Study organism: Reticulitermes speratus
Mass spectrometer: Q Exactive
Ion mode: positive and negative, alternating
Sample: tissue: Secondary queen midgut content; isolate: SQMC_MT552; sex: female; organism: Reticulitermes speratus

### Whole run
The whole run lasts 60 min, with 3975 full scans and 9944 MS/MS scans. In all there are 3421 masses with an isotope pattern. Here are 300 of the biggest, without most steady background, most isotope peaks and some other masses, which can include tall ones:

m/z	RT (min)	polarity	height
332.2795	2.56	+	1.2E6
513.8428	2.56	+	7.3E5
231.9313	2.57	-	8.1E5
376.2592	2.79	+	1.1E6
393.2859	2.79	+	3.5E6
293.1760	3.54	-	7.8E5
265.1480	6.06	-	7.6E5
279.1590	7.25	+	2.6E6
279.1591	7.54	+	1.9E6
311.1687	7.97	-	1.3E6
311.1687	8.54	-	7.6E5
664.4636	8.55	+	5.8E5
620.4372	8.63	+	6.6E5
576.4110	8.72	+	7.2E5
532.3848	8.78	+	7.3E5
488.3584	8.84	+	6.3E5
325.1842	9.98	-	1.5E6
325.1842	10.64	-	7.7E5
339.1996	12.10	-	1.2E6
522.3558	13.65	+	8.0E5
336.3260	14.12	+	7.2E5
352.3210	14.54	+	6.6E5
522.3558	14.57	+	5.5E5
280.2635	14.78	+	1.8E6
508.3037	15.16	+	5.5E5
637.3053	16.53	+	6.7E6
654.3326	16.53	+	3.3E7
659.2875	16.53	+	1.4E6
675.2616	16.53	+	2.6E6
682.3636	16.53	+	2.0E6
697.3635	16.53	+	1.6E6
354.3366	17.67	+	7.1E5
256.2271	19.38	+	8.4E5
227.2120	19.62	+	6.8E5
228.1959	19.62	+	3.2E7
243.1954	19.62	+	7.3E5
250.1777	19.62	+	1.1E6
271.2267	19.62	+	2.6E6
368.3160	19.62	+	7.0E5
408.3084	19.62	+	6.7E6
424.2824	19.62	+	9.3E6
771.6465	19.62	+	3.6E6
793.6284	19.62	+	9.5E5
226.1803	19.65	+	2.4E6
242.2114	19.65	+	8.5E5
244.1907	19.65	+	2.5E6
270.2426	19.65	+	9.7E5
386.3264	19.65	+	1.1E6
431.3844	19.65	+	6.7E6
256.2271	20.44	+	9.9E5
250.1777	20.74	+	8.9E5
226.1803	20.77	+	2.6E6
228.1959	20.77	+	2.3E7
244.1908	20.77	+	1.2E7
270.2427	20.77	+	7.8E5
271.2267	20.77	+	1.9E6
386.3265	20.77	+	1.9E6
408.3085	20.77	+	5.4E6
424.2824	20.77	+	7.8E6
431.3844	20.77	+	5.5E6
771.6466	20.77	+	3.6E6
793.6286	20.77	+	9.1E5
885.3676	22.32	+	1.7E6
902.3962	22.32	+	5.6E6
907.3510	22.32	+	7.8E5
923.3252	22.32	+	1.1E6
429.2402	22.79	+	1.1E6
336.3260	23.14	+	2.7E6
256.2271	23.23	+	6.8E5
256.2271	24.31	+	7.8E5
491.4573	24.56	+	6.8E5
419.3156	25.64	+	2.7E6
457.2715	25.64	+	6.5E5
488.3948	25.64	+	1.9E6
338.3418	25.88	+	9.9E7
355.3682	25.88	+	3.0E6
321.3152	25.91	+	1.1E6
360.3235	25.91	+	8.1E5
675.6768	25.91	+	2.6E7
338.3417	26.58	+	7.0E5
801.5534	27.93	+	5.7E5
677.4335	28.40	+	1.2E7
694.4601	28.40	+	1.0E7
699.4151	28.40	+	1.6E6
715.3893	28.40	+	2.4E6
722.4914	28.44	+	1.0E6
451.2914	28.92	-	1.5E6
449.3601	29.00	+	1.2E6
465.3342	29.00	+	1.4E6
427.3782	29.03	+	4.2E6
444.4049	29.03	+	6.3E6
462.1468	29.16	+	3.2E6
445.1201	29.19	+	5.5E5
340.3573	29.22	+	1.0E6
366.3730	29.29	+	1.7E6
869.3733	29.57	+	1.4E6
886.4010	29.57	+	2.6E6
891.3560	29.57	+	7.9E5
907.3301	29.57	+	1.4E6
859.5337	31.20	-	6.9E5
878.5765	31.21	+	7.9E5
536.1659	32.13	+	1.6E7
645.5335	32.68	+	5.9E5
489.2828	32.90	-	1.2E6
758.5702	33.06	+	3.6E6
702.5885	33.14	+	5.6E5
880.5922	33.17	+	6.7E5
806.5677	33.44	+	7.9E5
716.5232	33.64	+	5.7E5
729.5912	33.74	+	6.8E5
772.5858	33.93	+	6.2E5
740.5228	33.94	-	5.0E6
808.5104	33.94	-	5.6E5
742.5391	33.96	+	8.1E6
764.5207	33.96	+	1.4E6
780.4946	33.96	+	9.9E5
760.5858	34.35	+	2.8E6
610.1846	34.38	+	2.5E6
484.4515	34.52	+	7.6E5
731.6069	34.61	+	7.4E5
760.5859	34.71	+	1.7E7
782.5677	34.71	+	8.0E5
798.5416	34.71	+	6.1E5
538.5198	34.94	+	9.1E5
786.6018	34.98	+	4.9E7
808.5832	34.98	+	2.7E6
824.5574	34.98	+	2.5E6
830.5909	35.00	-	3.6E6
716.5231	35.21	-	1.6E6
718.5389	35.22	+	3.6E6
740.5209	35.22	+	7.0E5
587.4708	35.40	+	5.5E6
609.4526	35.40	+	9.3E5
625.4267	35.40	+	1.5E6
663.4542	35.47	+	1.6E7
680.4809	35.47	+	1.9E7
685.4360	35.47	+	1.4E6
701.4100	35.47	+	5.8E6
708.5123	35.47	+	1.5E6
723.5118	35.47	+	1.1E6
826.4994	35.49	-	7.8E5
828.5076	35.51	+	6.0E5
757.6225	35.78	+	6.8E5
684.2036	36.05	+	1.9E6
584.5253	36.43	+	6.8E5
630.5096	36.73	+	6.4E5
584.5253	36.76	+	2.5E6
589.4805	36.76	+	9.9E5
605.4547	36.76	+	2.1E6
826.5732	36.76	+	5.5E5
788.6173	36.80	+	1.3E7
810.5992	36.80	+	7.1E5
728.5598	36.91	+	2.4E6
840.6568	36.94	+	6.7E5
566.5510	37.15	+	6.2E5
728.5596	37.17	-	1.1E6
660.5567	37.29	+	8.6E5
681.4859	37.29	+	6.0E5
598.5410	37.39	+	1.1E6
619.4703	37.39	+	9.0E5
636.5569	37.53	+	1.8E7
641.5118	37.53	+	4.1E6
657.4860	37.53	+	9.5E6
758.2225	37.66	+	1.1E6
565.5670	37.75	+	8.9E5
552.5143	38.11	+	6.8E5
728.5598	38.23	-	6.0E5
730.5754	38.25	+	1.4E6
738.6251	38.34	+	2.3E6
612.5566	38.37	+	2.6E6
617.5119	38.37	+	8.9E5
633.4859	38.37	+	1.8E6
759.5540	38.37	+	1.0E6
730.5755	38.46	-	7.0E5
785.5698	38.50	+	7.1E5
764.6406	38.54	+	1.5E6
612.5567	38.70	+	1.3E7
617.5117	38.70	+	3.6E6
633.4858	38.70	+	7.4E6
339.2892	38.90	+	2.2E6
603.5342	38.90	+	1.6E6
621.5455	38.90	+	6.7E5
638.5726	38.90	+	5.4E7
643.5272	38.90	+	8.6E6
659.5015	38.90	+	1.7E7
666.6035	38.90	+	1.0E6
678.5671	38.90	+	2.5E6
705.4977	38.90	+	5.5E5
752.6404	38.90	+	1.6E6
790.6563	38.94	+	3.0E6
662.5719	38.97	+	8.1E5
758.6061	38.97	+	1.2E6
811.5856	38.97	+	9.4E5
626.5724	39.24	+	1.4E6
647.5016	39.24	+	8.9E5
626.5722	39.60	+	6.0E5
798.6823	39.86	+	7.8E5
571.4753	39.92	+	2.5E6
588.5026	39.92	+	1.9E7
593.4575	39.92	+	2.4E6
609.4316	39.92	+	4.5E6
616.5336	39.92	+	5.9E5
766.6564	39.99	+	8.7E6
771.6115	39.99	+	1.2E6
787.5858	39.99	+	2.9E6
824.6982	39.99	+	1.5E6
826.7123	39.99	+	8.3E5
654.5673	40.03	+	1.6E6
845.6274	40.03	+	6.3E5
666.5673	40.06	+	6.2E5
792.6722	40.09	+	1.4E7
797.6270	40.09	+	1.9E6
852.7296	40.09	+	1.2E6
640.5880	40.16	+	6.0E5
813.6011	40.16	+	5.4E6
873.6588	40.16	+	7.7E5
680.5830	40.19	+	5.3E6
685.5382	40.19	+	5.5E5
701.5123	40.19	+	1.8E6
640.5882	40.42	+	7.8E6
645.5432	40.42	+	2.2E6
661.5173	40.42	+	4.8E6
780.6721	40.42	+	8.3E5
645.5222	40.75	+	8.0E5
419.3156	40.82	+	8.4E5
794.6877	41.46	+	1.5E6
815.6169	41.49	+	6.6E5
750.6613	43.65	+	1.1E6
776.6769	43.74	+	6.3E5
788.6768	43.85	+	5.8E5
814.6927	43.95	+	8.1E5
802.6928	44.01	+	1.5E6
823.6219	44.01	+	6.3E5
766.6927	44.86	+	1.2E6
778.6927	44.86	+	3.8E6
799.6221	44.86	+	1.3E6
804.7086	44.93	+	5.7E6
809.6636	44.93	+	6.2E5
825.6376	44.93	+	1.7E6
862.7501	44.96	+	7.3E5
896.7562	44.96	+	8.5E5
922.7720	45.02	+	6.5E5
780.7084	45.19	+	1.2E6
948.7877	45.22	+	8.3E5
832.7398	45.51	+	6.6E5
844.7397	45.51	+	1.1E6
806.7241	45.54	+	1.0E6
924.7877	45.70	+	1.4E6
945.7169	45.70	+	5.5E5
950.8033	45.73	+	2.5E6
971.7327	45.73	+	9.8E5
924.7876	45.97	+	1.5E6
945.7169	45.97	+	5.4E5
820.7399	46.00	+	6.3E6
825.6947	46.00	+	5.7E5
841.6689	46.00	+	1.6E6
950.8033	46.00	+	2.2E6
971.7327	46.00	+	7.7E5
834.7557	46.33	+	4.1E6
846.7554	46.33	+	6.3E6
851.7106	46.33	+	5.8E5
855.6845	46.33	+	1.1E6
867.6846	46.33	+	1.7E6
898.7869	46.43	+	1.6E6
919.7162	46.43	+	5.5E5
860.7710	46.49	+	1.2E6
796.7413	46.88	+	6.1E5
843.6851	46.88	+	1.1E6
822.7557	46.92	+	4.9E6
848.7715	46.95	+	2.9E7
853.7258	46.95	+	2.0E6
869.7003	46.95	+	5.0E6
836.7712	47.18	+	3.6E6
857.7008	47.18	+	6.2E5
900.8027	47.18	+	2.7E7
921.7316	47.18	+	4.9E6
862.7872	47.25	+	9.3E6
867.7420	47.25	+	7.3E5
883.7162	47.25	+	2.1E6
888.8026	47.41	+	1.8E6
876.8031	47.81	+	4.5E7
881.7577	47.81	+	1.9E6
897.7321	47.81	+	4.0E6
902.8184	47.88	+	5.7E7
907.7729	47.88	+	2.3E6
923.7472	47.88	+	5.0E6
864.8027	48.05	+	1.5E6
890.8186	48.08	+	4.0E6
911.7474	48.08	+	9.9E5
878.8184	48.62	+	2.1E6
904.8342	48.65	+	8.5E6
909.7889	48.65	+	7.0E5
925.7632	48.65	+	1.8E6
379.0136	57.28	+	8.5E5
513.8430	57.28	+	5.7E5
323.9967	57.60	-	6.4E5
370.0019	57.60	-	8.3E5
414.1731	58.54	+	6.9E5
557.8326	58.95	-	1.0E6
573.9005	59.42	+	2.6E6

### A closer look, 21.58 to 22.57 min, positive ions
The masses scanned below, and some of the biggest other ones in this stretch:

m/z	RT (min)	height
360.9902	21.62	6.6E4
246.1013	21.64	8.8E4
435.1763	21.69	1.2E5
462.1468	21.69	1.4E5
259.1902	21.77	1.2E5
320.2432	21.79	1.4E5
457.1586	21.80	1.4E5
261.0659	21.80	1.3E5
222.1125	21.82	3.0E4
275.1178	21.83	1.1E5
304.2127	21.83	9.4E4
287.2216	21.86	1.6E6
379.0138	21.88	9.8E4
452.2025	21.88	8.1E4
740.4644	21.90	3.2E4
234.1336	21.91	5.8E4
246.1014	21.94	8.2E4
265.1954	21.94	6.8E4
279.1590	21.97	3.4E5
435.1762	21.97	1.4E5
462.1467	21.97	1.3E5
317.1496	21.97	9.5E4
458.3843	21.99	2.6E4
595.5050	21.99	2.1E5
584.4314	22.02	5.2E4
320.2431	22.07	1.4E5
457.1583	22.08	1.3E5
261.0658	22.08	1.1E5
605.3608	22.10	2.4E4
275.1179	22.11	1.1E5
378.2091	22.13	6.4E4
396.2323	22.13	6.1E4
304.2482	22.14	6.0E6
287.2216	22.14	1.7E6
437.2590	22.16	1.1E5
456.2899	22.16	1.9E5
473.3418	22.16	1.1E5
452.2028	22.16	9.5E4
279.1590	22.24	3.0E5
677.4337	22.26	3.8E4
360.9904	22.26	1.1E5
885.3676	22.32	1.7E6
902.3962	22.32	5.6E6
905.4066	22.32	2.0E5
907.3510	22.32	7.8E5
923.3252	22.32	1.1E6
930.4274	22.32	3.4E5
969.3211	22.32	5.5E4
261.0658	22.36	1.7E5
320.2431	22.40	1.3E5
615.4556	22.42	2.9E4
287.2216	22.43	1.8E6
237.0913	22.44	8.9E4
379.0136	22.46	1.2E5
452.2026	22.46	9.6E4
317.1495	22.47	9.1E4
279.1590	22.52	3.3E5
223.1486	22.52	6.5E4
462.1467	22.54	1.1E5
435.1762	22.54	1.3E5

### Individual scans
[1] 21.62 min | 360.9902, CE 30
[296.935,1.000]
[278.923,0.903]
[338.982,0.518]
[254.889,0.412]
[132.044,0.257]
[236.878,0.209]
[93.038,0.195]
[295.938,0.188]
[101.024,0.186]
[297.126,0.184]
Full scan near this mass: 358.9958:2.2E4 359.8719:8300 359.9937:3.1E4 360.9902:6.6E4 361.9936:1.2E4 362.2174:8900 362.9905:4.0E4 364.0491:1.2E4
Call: Likely inorganic or metal-containing ion. Estimated probability 0.80.

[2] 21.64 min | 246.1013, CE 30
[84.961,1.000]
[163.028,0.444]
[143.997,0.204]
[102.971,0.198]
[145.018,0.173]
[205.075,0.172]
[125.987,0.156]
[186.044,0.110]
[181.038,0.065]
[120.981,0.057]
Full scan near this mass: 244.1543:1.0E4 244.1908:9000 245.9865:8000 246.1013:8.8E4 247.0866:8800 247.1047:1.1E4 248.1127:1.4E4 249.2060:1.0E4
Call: Probably not a sample metabolite as such: calcium adduct ion, CaC9H20NO4+. Estimated probability 0.85.

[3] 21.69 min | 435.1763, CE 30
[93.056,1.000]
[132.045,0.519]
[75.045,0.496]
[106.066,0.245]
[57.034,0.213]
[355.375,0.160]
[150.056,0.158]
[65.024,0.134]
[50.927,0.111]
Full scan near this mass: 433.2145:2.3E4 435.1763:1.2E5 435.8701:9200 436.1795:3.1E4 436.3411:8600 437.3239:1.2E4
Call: Ion formula probably C21H27N2O8+. Estimated probability 0.63.
Fragment ions:
m/z 57.034 C3H5O+
m/z 65.024 CH5O3+
m/z 75.045 C3H7O2+
m/z 93.056 C3H9O3+
m/z 106.066 C7H8N+
m/z 132.045 C8H6NO+
m/z 150.056 C8H8NO2+
Possible structures for C21H26N2O8 [M+H]+ (probability):
O=C(Nc1ccc(Cc2ccc(NC(=O)OCC(O)CO)cc2)cc1)OCC(O)CO (in silico): 0.18
none of these: 0.82

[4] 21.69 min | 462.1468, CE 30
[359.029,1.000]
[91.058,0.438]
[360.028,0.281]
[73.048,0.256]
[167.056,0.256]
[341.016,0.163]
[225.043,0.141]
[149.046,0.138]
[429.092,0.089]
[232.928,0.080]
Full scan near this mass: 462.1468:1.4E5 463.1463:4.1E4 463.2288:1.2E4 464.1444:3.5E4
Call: Likely siloxane background ion. Estimated probability 0.95.

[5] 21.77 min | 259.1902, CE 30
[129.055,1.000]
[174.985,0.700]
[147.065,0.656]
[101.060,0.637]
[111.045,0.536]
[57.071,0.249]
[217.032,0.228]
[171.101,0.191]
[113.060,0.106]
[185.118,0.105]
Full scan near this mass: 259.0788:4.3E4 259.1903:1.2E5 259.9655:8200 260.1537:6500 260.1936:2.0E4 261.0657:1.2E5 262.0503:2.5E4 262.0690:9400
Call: Tentatively dibutyladipate, CCCCOC(=O)CCCCC(=O)OCCCC (C14H26O4, [M+H]+). Estimated probability 0.55.
Fragment ions:
m/z 57.071 C4H9+
m/z 101.060 C5H9O2+ loss of C9H18O2
m/z 111.045 C6H7O2+
m/z 113.060 C6H9O2+ loss of C8H18O2
m/z 129.055 C6H9O3+ loss of C8H18O
m/z 147.065 C6H11O4+ loss of C8H16
m/z 171.101 C9H15O3+ loss of C5H12O
m/z 185.118 C10H17O3+ loss of C4H10O
Possible structures for C14H26O4 [M+H]+ (probability):
dibutyladipate, CCCCOC(=O)CCCCC(=O)OCCCC: 0.55
Diisobutyl adipate, CC(C)COC(=O)CCCCC(=O)OCC(C)C: 0.19
none of these: 0.26

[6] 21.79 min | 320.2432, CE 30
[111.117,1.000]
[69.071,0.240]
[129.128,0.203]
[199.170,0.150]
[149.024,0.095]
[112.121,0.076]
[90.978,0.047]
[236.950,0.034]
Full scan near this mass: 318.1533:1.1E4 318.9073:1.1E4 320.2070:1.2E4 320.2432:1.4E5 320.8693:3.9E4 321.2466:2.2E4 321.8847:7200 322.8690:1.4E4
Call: Ion C16H34NO5+, likely [M+NH4]+ of C16H30O5; structure open. Estimated probability 0.96.
Fragment ions:
m/z 69.071 C5H9+
m/z 111.117 C8H15+
m/z 129.128 C8H17O+ loss of C8H17NO4
m/z 199.170 C12H23O2+ loss of C4H11NO3

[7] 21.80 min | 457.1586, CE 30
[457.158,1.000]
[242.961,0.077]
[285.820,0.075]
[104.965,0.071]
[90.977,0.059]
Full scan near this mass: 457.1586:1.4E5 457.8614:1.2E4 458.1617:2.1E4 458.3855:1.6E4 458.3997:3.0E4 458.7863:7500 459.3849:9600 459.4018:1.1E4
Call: Ion formula probably C21H26N2NaO8+. Another ion of the same compound would help confirm this.

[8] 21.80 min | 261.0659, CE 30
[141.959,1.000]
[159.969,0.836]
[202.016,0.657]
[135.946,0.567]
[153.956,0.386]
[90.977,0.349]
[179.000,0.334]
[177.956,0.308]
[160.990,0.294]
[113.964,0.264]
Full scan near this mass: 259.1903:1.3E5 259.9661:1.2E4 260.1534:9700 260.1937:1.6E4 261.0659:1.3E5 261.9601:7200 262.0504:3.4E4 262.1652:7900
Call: Probably not a sample metabolite as such: iron adduct ion, FeC9H19NO4+. Estimated probability 0.83.

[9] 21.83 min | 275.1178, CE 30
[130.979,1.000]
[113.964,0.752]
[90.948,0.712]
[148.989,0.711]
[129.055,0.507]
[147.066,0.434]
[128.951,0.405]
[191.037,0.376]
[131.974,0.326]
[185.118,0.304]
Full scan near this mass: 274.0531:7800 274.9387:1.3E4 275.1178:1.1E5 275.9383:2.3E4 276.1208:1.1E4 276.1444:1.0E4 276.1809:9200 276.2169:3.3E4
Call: Probably not a sample metabolite as such: iron adduct ion, FeC11H25NO3+. Estimated probability 0.91.

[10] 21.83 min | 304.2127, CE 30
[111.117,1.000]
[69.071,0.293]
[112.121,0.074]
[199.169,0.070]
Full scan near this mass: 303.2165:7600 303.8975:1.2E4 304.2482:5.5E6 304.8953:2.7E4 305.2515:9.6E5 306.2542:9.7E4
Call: Candidate ion formulas, none certain: C15H30NO5+ 0.34. The spectrum may be mixed.

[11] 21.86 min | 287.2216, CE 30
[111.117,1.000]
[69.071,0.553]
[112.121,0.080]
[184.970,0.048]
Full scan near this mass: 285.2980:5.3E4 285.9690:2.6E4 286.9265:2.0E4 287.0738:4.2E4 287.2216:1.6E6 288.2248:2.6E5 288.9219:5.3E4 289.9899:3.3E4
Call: [M+H]+ of 2,2,4-Trimethyl-1,3-pentadienol diisobutyrate (C16H30O4); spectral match. CC(C)C(=O)OCC(C)(C)C(OC(=O)C(C)C)C(C)C.
Fragment ions:
m/z 69.071 C5H9+
m/z 111.117 C8H15+ loss of C8H16O4

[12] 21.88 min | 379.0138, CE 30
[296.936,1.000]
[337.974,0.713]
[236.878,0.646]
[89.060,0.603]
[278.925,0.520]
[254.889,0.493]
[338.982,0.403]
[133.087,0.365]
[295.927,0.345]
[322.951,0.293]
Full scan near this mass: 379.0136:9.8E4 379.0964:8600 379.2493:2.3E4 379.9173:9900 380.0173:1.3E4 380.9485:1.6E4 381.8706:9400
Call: Likely inorganic or metal-containing ion. Estimated probability 0.80.

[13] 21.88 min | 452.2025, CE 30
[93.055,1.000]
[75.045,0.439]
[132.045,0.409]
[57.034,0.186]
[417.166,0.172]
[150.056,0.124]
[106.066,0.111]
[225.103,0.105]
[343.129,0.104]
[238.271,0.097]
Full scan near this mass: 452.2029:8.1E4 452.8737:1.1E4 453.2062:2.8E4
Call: Ion C21H30N3O8+, likely [M+NH4]+ of C21H26N2O8; structure open. Estimated probability 0.93.
Fragment ions:
m/z 57.034 C3H5O+
m/z 75.045 C3H7O2+
m/z 93.055 C3H9O3+
m/z 106.066 C7H8N+
m/z 132.045 C8H6NO+
m/z 150.056 C8H8NO2+
m/z 225.103 C14H13N2O+
m/z 343.129 C18H19N2O5+
m/z 417.166 C21H25N2O7+ loss of H2O + NH3
Possible structures for C21H26N2O8 [M+NH4]+ (probability):
O=C(Nc1ccc(Cc2ccc(NC(=O)OCC(O)CO)cc2)cc1)OCC(O)CO (in silico): 0.21
O=C(Nc1ccc(Cc2ccc(NC(=O)OC(CO)CO)cc2)cc1)OC(CO)CO: 0.06
none of these: 0.73

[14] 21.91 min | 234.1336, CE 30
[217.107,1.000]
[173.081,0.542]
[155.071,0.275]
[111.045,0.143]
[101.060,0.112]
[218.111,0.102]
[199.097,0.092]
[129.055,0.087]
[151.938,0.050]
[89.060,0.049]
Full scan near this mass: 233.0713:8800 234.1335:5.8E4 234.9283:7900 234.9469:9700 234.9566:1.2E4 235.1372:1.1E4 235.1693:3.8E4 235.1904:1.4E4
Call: Ion formula C10H20NO5+; adduct and structure open. Estimated probability 1.00.
Fragment ions:
m/z 89.060 C4H9O2+ loss of C6H11NO3
m/z 101.060 C5H9O2+ loss of C5H11NO3
m/z 111.045 C6H7O2+
m/z 129.055 C6H9O3+ loss of C4H11NO2
m/z 155.071 C8H11O3+
m/z 173.081 C8H13O4+ loss of C2H7NO
m/z 199.097 C10H15O4+ loss of H2O + NH3
m/z 217.107 C10H17O5+ loss of NH3

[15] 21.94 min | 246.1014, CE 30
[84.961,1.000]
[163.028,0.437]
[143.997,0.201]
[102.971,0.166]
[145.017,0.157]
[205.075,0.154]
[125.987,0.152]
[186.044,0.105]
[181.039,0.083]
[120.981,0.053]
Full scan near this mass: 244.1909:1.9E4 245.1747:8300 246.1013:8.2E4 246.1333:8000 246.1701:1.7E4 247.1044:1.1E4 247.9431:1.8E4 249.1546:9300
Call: Probably not a sample metabolite as such: calcium adduct ion, CaC9H20NO4+. Estimated probability 0.85.

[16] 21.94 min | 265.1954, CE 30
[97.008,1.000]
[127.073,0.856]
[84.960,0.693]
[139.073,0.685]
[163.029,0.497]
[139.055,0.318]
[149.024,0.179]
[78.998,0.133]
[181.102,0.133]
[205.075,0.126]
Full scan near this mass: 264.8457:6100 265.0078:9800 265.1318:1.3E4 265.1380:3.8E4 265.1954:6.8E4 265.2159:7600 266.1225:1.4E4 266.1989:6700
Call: No annotation. The spectrum may be mixed.

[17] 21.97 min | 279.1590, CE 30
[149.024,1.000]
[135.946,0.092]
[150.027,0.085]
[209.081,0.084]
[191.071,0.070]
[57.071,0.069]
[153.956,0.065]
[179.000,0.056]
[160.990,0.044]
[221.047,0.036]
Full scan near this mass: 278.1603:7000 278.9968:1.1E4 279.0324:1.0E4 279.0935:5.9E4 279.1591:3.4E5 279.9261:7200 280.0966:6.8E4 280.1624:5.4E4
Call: Ion C16H23O4+, likely [M+H]+ of C16H22O4; structure open. Estimated probability 1.00.
Fragment ions:
m/z 57.071 C4H9+
m/z 149.024 C8H5O3+ loss of C8H18O
m/z 191.071 C11H11O3+ loss of C5H12O
m/z 209.081 C11H13O4+ loss of C5H10

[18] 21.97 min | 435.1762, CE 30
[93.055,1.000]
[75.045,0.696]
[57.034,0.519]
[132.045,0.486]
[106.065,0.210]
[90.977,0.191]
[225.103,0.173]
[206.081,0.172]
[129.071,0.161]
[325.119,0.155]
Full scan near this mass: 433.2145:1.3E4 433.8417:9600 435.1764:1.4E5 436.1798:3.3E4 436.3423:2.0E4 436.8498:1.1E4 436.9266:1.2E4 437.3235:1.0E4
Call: Ion formula probably C21H27N2O8+. Estimated probability 0.63.
Fragment ions:
m/z 57.034 C3H5O+
m/z 75.045 C3H7O2+
m/z 93.055 C3H9O3+
m/z 106.065 C7H8N+
m/z 129.071 C10H9+
m/z 132.045 C8H6NO+
m/z 206.081 C11H12NO3+
m/z 225.103 C14H13N2O+
m/z 325.119 C18H17N2O4+
Possible structures for C21H26N2O8 [M+H]+ (probability):
O=C(Nc1ccc(Cc2ccc(NC(=O)OCC(O)CO)cc2)cc1)OCC(O)CO (in silico): 0.18
none of these: 0.82

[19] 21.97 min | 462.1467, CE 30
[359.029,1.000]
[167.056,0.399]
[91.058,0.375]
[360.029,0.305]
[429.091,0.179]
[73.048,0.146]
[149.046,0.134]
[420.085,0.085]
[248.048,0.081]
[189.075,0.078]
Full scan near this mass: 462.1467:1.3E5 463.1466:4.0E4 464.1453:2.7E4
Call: Likely siloxane background ion. Estimated probability 0.95.

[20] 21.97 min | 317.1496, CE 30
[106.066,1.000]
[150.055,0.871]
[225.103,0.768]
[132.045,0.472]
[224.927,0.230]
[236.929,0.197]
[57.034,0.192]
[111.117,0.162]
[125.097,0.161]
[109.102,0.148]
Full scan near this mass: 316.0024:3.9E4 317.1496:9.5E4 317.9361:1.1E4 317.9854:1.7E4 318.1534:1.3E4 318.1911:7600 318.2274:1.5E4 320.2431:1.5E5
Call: Ion formula probably C17H21N2O4+. This scan alone may not settle the call. Estimated probability 0.79.
Fragment ions:
m/z 57.034 C3H5O+
m/z 106.066 C7H8N+
m/z 109.102 C8H13+
m/z 111.117 C8H15+
m/z 125.097 C8H13O+ loss of C9H8N2O3
m/z 132.045 C8H6NO+ loss of C9H15NO3
m/z 150.055 C8H8NO2+ loss of C9H13NO2
m/z 225.103 C14H13N2O+ loss of C3H8O3
Possible structures for C17H20N2O4 [M+H]+ (probability):
Nc1ccc(Cc2ccc(NC(=O)OCC(O)CO)cc2)cc1 (in silico): 0.13
none of these: 0.87

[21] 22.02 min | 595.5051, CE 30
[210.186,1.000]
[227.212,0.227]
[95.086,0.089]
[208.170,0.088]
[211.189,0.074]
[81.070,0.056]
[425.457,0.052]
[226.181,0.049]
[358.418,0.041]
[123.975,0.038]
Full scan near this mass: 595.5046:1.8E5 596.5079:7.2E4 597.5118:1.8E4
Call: Candidate ion formulas, none certain: C35H67N2O5+ 0.78. Under C35H67N2O5+: fragments: 227.212 C13H27N2O+, 226.181 C13H24NO2+, 210.186 C13H24NO+, 208.170 C13H22NO+, 95.086 C7H11+, 81.070 C6H9+.

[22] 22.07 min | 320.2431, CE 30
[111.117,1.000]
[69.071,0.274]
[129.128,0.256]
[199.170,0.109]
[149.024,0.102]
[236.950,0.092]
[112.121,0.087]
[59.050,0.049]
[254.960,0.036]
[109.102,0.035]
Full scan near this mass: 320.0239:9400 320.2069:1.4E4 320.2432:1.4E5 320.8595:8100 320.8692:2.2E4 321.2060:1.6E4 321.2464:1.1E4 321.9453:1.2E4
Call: Ion C16H34NO5+, likely [M+NH4]+ of C16H30O5; structure open. Estimated probability 0.96.
Fragment ions:
m/z 59.050 C3H7O+
m/z 69.071 C5H9+
m/z 111.117 C8H15+
m/z 129.128 C8H17O+ loss of C8H17NO4
m/z 199.170 C12H23O2+ loss of C4H11NO3

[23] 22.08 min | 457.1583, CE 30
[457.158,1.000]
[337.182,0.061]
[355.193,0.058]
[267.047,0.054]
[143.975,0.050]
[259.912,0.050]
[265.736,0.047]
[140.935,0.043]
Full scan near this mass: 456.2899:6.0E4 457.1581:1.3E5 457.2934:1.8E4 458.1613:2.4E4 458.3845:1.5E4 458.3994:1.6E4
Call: Ion formula C21H26N2NaO8+; adduct and structure open. Another ion of the same compound would help confirm this.

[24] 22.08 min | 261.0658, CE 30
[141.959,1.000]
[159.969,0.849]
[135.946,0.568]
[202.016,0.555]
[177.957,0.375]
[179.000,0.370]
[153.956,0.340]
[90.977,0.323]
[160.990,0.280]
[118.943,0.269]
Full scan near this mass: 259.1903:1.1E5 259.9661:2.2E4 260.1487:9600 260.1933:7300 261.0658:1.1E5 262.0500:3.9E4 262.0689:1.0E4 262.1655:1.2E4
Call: Probably not a sample metabolite as such: iron adduct ion, FeC9H19NO4+. Estimated probability 0.83.

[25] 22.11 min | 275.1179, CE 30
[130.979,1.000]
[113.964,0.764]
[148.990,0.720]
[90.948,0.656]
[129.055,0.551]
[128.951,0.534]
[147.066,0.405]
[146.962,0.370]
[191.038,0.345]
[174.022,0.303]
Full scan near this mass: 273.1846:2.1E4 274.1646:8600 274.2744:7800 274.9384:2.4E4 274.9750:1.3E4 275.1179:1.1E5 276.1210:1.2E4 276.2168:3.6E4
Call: Probably not a sample metabolite as such: iron adduct ion, FeC11H25NO3+. Estimated probability 0.91.

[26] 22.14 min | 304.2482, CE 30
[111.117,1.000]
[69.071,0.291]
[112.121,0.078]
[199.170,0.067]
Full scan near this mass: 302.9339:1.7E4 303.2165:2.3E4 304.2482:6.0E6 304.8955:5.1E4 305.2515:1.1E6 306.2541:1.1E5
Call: [M+NH4]+ of C16H30O4, probably 2,2,4-Trimethyl-1,3-pentadienol diisobutyrate, CC(C)C(=O)OCC(C)(C)C(OC(=O)C(C)C)C(C)C. Estimated probability 0.87. Class: Carboxylic acids and derivatives.
Fragment ions:
m/z 69.071 C5H9+
m/z 111.117 C8H15+ loss of C8H19NO4
m/z 199.170 C12H23O2+ loss of C4H11NO2
Possible structures for C16H30O4 [M+NH4]+ (probability):
2,2,4-Trimethyl-1,3-pentadienol diisobutyrate, CC(C)C(=O)OCC(C)(C)C(OC(=O)C(C)C)C(C)C: 0.87
(3-butanoyloxy-2,2,4-trimethylpentyl) butanoate, CCCC(=O)OCC(C)(C)C(OC(=O)CCC)C(C)C: 0.04
none of these: 0.09

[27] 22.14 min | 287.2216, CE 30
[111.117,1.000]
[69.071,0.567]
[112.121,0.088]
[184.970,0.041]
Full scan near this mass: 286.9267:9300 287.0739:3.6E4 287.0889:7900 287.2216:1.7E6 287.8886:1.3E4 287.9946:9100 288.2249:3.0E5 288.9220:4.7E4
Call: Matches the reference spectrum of 2,2,4-Trimethyl-1,3-pentadienol diisobutyrate. Formula C16H30O4, ion [M+H]+, structure C(=O)(OCC(C)(C)C(OC(=O)C(C)C)C(C)C)C(C)C.
Fragment ions:
m/z 69.071 C5H9+
m/z 111.117 C8H15+ loss of C8H16O4

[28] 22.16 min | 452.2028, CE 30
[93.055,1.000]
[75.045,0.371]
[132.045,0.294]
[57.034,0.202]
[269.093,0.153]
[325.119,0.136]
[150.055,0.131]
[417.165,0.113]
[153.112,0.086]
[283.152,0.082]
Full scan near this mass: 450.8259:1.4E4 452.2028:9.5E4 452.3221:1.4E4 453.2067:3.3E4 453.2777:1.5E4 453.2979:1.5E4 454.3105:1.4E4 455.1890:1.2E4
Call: Ion C21H30N3O8+, likely [M+NH4]+ of C21H26N2O8; structure open. Estimated probability 0.92. Class: Benzene and substituted derivatives.
Fragment ions:
m/z 57.034 C3H5O+
m/z 75.045 C3H7O2+
m/z 93.055 C3H9O3+
m/z 132.045 C8H6NO+
m/z 150.055 C8H8NO2+
m/z 325.119 C18H17N2O4+
Possible structures for C21H26N2O8 [M+NH4]+ (probability):
O=C(Nc1ccc(Cc2ccc(NC(=O)OCC(O)CO)cc2)cc1)OCC(O)CO (in silico): 0.21
O=C(Nc1ccc(Cc2ccc(NC(=O)OC(CO)CO)cc2)cc1)OC(CO)CO: 0.06
none of these: 0.73

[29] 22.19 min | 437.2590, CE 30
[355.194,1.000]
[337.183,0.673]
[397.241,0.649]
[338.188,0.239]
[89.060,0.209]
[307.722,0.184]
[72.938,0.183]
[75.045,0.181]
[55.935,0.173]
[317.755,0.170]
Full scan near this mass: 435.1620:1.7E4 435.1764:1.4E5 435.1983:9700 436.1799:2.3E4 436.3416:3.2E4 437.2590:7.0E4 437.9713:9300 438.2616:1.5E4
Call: Candidate ion formulas, none certain: C30H33N2O+ 0.29.

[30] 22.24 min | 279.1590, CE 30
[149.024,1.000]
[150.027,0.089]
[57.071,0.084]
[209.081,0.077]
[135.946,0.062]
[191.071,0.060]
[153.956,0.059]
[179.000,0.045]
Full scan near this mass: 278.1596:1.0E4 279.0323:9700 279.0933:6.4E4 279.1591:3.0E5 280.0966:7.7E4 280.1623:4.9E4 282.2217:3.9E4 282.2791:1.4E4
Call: Ion C16H23O4+, likely [M+H]+ of C16H22O4; structure open. This scan alone may not settle the call. Estimated probability 0.79.
Fragment ions:
m/z 57.071 C4H9+
m/z 149.024 C8H5O3+ loss of C8H18O
m/z 191.071 C11H11O3+ loss of C5H12O
m/z 209.081 C11H13O4+ loss of C5H10
Possible structures for C16H22O4 [M+H]+ (probability):
Dibutyl phthalate, CCCCOC(=O)c1ccccc1C(=O)OCCCC: 0.08
Octyl hydrogen phthalate, CCCCCCCCOC(=O)c1ccccc1C(=O)O: 0.05
Diisobutyl phthalate, CC(C)COC(=O)c1ccccc1C(=O)OCC(C)C: 0.04
none of these: 0.83

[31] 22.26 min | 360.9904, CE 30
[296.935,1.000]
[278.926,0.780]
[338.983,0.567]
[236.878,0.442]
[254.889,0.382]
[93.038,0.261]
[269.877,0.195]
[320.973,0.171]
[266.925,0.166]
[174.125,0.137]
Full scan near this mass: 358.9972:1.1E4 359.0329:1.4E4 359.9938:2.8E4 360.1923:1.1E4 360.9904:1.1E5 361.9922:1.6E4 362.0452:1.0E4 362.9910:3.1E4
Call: Likely inorganic or metal-containing ion. Estimated probability 0.80.

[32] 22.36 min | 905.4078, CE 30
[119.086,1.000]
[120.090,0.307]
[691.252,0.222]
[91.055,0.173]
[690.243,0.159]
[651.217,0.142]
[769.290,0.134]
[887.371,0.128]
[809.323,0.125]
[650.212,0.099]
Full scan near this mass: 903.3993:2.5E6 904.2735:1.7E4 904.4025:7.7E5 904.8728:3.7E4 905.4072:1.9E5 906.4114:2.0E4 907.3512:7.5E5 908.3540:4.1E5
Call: No confident match or formula.

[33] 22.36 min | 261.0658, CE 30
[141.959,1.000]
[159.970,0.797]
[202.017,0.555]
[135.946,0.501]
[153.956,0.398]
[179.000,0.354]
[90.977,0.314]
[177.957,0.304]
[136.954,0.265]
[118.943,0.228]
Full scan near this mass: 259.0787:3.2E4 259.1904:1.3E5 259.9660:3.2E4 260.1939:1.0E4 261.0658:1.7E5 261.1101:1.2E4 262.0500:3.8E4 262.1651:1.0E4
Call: Probably not a sample metabolite as such: iron adduct ion, FeC9H19NO4+. Estimated probability 0.83.

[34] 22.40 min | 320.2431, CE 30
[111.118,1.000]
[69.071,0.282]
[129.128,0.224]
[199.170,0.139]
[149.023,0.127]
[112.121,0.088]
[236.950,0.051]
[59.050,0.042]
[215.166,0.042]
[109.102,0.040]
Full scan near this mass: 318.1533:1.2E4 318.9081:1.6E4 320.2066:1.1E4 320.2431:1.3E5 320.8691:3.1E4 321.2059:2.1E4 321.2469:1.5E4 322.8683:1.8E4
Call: Ion C16H34NO5+, likely [M+NH4]+ of C16H30O5; structure open. Estimated probability 0.96.
Fragment ions:
m/z 59.050 C3H7O+
m/z 69.071 C5H9+
m/z 111.118 C8H15+
m/z 129.128 C8H17O+ loss of C8H17NO4
m/z 199.170 C12H23O2+ loss of C4H11NO3
m/z 215.166 C12H23O3+ loss of C4H11NO2

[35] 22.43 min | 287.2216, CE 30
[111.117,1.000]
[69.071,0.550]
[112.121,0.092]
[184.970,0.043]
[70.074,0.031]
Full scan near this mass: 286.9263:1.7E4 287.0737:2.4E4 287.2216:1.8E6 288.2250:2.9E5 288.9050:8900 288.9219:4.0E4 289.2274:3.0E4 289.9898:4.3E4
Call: C16H30O4, seen as [M+H]+. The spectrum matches 2,2,4-Trimethyl-1,3-pentadienol diisobutyrate, CC(C)C(=O)OCC(C)(C)C(OC(=O)C(C)C)C(C)C (MSI level 2).
Fragment ions:
m/z 69.071 C5H9+
m/z 111.117 C8H15+ loss of C8H16O4

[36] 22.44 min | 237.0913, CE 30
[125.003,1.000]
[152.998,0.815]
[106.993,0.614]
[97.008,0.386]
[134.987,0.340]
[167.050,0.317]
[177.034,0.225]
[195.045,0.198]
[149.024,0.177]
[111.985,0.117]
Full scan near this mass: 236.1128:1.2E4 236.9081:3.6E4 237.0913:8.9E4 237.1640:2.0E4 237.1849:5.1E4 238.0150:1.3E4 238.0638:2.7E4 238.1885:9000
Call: No confident match or formula. The spectrum may be mixed.

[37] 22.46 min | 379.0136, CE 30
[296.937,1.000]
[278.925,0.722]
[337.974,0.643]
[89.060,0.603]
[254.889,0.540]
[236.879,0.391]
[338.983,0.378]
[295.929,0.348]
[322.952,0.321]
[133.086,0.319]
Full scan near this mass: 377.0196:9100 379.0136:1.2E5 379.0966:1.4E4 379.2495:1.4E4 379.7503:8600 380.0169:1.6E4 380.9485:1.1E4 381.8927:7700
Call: Likely inorganic or metal-containing ion. Estimated probability 0.80.

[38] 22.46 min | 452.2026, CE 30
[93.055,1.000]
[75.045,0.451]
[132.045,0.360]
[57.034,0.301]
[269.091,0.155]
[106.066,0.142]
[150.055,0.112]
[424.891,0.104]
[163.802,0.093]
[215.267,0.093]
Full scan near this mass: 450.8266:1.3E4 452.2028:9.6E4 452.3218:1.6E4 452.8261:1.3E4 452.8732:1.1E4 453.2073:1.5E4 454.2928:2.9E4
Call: Ion C21H30N3O8+, likely [M+NH4]+ of C21H26N2O8; structure open. Estimated probability 0.92.
Fragment ions:
m/z 57.034 C3H5O+
m/z 75.045 C3H7O2+
m/z 93.055 C3H9O3+
m/z 106.066 C7H8N+
m/z 132.045 C8H6NO+
m/z 150.055 C8H8NO2+
m/z 269.091 C12H15NO6+•
Possible structures for C21H26N2O8 [M+NH4]+ (probability):
O=C(Nc1ccc(Cc2ccc(NC(=O)OCC(O)CO)cc2)cc1)OCC(O)CO (in silico): 0.21
O=C(Nc1ccc(Cc2ccc(NC(=O)OC(CO)CO)cc2)cc1)OC(CO)CO: 0.06
none of these: 0.73

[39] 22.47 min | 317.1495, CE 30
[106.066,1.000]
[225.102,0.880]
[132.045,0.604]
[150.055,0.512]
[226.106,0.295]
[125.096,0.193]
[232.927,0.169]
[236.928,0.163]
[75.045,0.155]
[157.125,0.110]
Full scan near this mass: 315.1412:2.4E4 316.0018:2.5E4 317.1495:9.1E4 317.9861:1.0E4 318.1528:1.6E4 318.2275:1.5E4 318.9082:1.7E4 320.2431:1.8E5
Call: Ion formula probably C17H21N2O4+. This scan alone may not settle the call. Estimated probability 0.79.
Fragment ions:
m/z 75.045 C3H7O2+
m/z 106.066 C7H8N+
m/z 125.096 C8H13O+ loss of C9H8N2O3
m/z 132.045 C8H6NO+ loss of C9H15NO3
m/z 150.055 C8H8NO2+ loss of C9H13NO2
m/z 225.102 C14H13N2O+ loss of C3H8O3
Possible structures for C17H20N2O4 [M+H]+ (probability):
Nc1ccc(Cc2ccc(NC(=O)OCC(O)CO)cc2)cc1 (in silico): 0.13
none of these: 0.87

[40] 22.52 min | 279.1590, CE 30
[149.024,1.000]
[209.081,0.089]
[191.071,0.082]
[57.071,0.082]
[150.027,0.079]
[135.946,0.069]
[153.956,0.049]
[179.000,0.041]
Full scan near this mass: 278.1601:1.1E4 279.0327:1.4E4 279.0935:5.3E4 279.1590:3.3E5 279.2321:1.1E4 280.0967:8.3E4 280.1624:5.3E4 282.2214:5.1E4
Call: Ion C16H23O4+, likely [M+H]+ of C16H22O4; structure open. This scan alone may not settle the call. Estimated probability 0.93.
Fragment ions:
m/z 57.071 C4H9+
m/z 149.024 C8H5O3+ loss of C8H18O
m/z 191.071 C11H11O3+ loss of C5H12O
m/z 209.081 C11H13O4+ loss of C5H10

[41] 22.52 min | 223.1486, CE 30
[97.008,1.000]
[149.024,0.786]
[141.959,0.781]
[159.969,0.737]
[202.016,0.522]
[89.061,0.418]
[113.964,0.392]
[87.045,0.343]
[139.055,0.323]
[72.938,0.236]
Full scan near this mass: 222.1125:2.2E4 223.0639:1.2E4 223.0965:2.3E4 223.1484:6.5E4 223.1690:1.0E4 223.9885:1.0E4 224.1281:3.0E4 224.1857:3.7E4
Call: Unknown.

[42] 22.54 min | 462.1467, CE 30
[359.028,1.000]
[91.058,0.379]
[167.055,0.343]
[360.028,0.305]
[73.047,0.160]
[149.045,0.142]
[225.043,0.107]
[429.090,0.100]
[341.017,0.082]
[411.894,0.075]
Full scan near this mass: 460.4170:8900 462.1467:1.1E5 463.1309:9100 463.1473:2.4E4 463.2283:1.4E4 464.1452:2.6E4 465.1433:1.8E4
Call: Likely siloxane background ion. Estimated probability 0.95.

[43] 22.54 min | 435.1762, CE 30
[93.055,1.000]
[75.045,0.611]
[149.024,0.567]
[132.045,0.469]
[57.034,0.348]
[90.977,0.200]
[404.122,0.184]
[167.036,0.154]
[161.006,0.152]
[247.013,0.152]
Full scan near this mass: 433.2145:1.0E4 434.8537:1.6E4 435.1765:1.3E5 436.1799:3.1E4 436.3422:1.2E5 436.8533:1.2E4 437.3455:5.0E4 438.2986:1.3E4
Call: Ion formula probably C21H27N2O8+. Another ion of the same compound would help confirm this. Estimated probability 0.76.
Fragment ions:
m/z 57.034 C3H5O+
m/z 75.045 C3H7O2+
m/z 93.055 C3H9O3+
m/z 132.045 C8H6NO+
m/z 149.024 C8H5O3+

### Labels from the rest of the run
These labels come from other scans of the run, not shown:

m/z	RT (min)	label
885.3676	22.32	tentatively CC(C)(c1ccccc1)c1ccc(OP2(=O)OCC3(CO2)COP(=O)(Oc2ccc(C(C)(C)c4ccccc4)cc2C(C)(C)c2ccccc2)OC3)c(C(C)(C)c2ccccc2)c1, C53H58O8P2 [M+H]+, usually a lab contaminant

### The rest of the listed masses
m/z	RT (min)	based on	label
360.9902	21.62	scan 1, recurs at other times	probably an inorganic or metal-containing ion (perhaps background, or a peak's tail)
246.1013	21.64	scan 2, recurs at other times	probably a calcium adduct ion (perhaps background, or a peak's tail)
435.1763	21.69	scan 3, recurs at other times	tentatively C21H27N2O8+ (perhaps background, or a peak's tail)
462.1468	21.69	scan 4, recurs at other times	probably a siloxane background ion (perhaps background, or a peak's tail)
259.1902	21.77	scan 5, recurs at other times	tentatively dibutyladipate, C14H26O4 [M+H]+, usually a lab contaminant (perhaps background, or a peak's tail)
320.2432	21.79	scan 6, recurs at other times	probably C16H30O5 [M+NH4]+ (perhaps background, or a peak's tail)
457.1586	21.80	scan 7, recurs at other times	tentatively C21H26N2NaO8+ (perhaps background, or a peak's tail)
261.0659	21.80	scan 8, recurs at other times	probably an iron adduct ion (perhaps background, or a peak's tail)
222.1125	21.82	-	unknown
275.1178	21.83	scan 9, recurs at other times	probably an iron adduct ion (perhaps background, or a peak's tail)
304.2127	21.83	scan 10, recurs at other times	unknown (perhaps background, or a peak's tail)
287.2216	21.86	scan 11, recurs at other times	putatively 2,2,4-Trimethyl-1,3-pentadienol diisobutyrate, C16H30O4 [M+H]+, usually a lab contaminant (perhaps background, or a peak's tail)
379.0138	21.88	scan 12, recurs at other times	probably an inorganic or metal-containing ion (perhaps background, or a peak's tail)
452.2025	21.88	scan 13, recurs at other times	probably C21H26N2O8 [M+NH4]+ (perhaps background, or a peak's tail)
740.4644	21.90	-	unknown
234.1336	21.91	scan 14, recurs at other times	C10H20NO5+ (perhaps background, or a peak's tail)
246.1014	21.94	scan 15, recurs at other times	probably a calcium adduct ion (perhaps background, or a peak's tail)
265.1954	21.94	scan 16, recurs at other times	unknown (perhaps background, or a peak's tail)
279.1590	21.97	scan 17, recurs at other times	probably C16H22O4 [M+H]+ (perhaps background, or a peak's tail)
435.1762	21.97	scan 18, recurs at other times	tentatively C21H27N2O8+ (perhaps background, or a peak's tail)
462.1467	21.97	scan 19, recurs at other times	probably a siloxane background ion (perhaps background, or a peak's tail)
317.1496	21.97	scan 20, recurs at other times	tentatively C17H21N2O4+ (perhaps background, or a peak's tail)
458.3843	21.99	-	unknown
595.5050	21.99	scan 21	unknown
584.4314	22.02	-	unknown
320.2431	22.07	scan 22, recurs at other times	probably C16H30O5 [M+NH4]+ (perhaps background, or a peak's tail)
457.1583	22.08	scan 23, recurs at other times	probably C21H26N2NaO8+ (perhaps background, or a peak's tail)
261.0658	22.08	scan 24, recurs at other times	probably an iron adduct ion (perhaps background, or a peak's tail)
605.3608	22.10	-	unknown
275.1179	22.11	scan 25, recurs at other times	probably an iron adduct ion (perhaps background, or a peak's tail)
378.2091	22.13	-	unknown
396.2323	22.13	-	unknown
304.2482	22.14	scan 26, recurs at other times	likely 2,2,4-Trimethyl-1,3-pentadienol diisobutyrate, C16H30O4 [M+NH4]+, usually a lab contaminant (perhaps background, or a peak's tail)
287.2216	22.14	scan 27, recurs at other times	putatively 2,2,4-Trimethyl-1,3-pentadienol diisobutyrate, C16H30O4 [M+H]+, usually a lab contaminant (perhaps background, or a peak's tail)
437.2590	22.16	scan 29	unknown
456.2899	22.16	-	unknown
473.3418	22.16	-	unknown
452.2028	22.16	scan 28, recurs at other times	probably C21H26N2O8 [M+NH4]+ (perhaps background, or a peak's tail)
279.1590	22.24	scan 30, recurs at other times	probably C16H22O4 [M+H]+ (perhaps background, or a peak's tail)
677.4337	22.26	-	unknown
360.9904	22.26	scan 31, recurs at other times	probably an inorganic or metal-containing ion (perhaps background, or a peak's tail)
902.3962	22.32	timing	probably [M+NH4]+ of the molecule that gives 885.3676 (C53H58O8P2), usually a lab contaminant
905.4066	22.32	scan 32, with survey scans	probably an isotope peak of 902.3962
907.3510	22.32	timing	probably [M+Na]+ of the molecule that gives 885.3676 (C53H58O8P2), usually a lab contaminant
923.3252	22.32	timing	probably [M+K]+ of the molecule that gives 885.3676 (C53H58O8P2), usually a lab contaminant
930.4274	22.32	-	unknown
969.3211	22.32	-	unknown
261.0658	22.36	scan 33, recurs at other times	probably an iron adduct ion (perhaps background, or a peak's tail)
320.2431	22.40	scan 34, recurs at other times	probably C16H30O5 [M+NH4]+ (perhaps background, or a peak's tail)
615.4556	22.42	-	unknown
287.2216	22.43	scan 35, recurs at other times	putatively 2,2,4-Trimethyl-1,3-pentadienol diisobutyrate, C16H30O4 [M+H]+, usually a lab contaminant (perhaps background, or a peak's tail)
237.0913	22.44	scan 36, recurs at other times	unknown (perhaps background, or a peak's tail)
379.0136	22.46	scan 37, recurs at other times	probably an inorganic or metal-containing ion (perhaps background, or a peak's tail)
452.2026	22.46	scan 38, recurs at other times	probably C21H26N2O8 [M+NH4]+ (perhaps background, or a peak's tail)
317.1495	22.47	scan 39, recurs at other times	tentatively C17H21N2O4+ (perhaps background, or a peak's tail)
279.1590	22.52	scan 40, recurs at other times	probably C16H22O4 [M+H]+ (perhaps background, or a peak's tail)
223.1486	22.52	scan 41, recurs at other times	unknown (perhaps background, or a peak's tail)
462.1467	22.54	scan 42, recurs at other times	probably a siloxane background ion (perhaps background, or a peak's tail)
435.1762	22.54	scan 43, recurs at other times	tentatively C21H27N2O8+ (perhaps background, or a peak's tail)

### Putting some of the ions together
- At 22.32 min, 4 masses probably come from one molecule, tentatively CC(C)(c1ccccc1)c1ccc(OP2(=O)OCC3(CO2)COP(=O)(Oc2ccc(C(C)(C)c4ccccc4)cc2C(C)(C)c2ccccc2)OC3)c(C(C)(C)c2ccccc2)c1 (C53H58O8P2), usually a lab contaminant: 885.3676 [M+H]+, 907.3510 [M+Na]+, 902.3962 [M+NH4]+ and 923.3252 [M+K]+.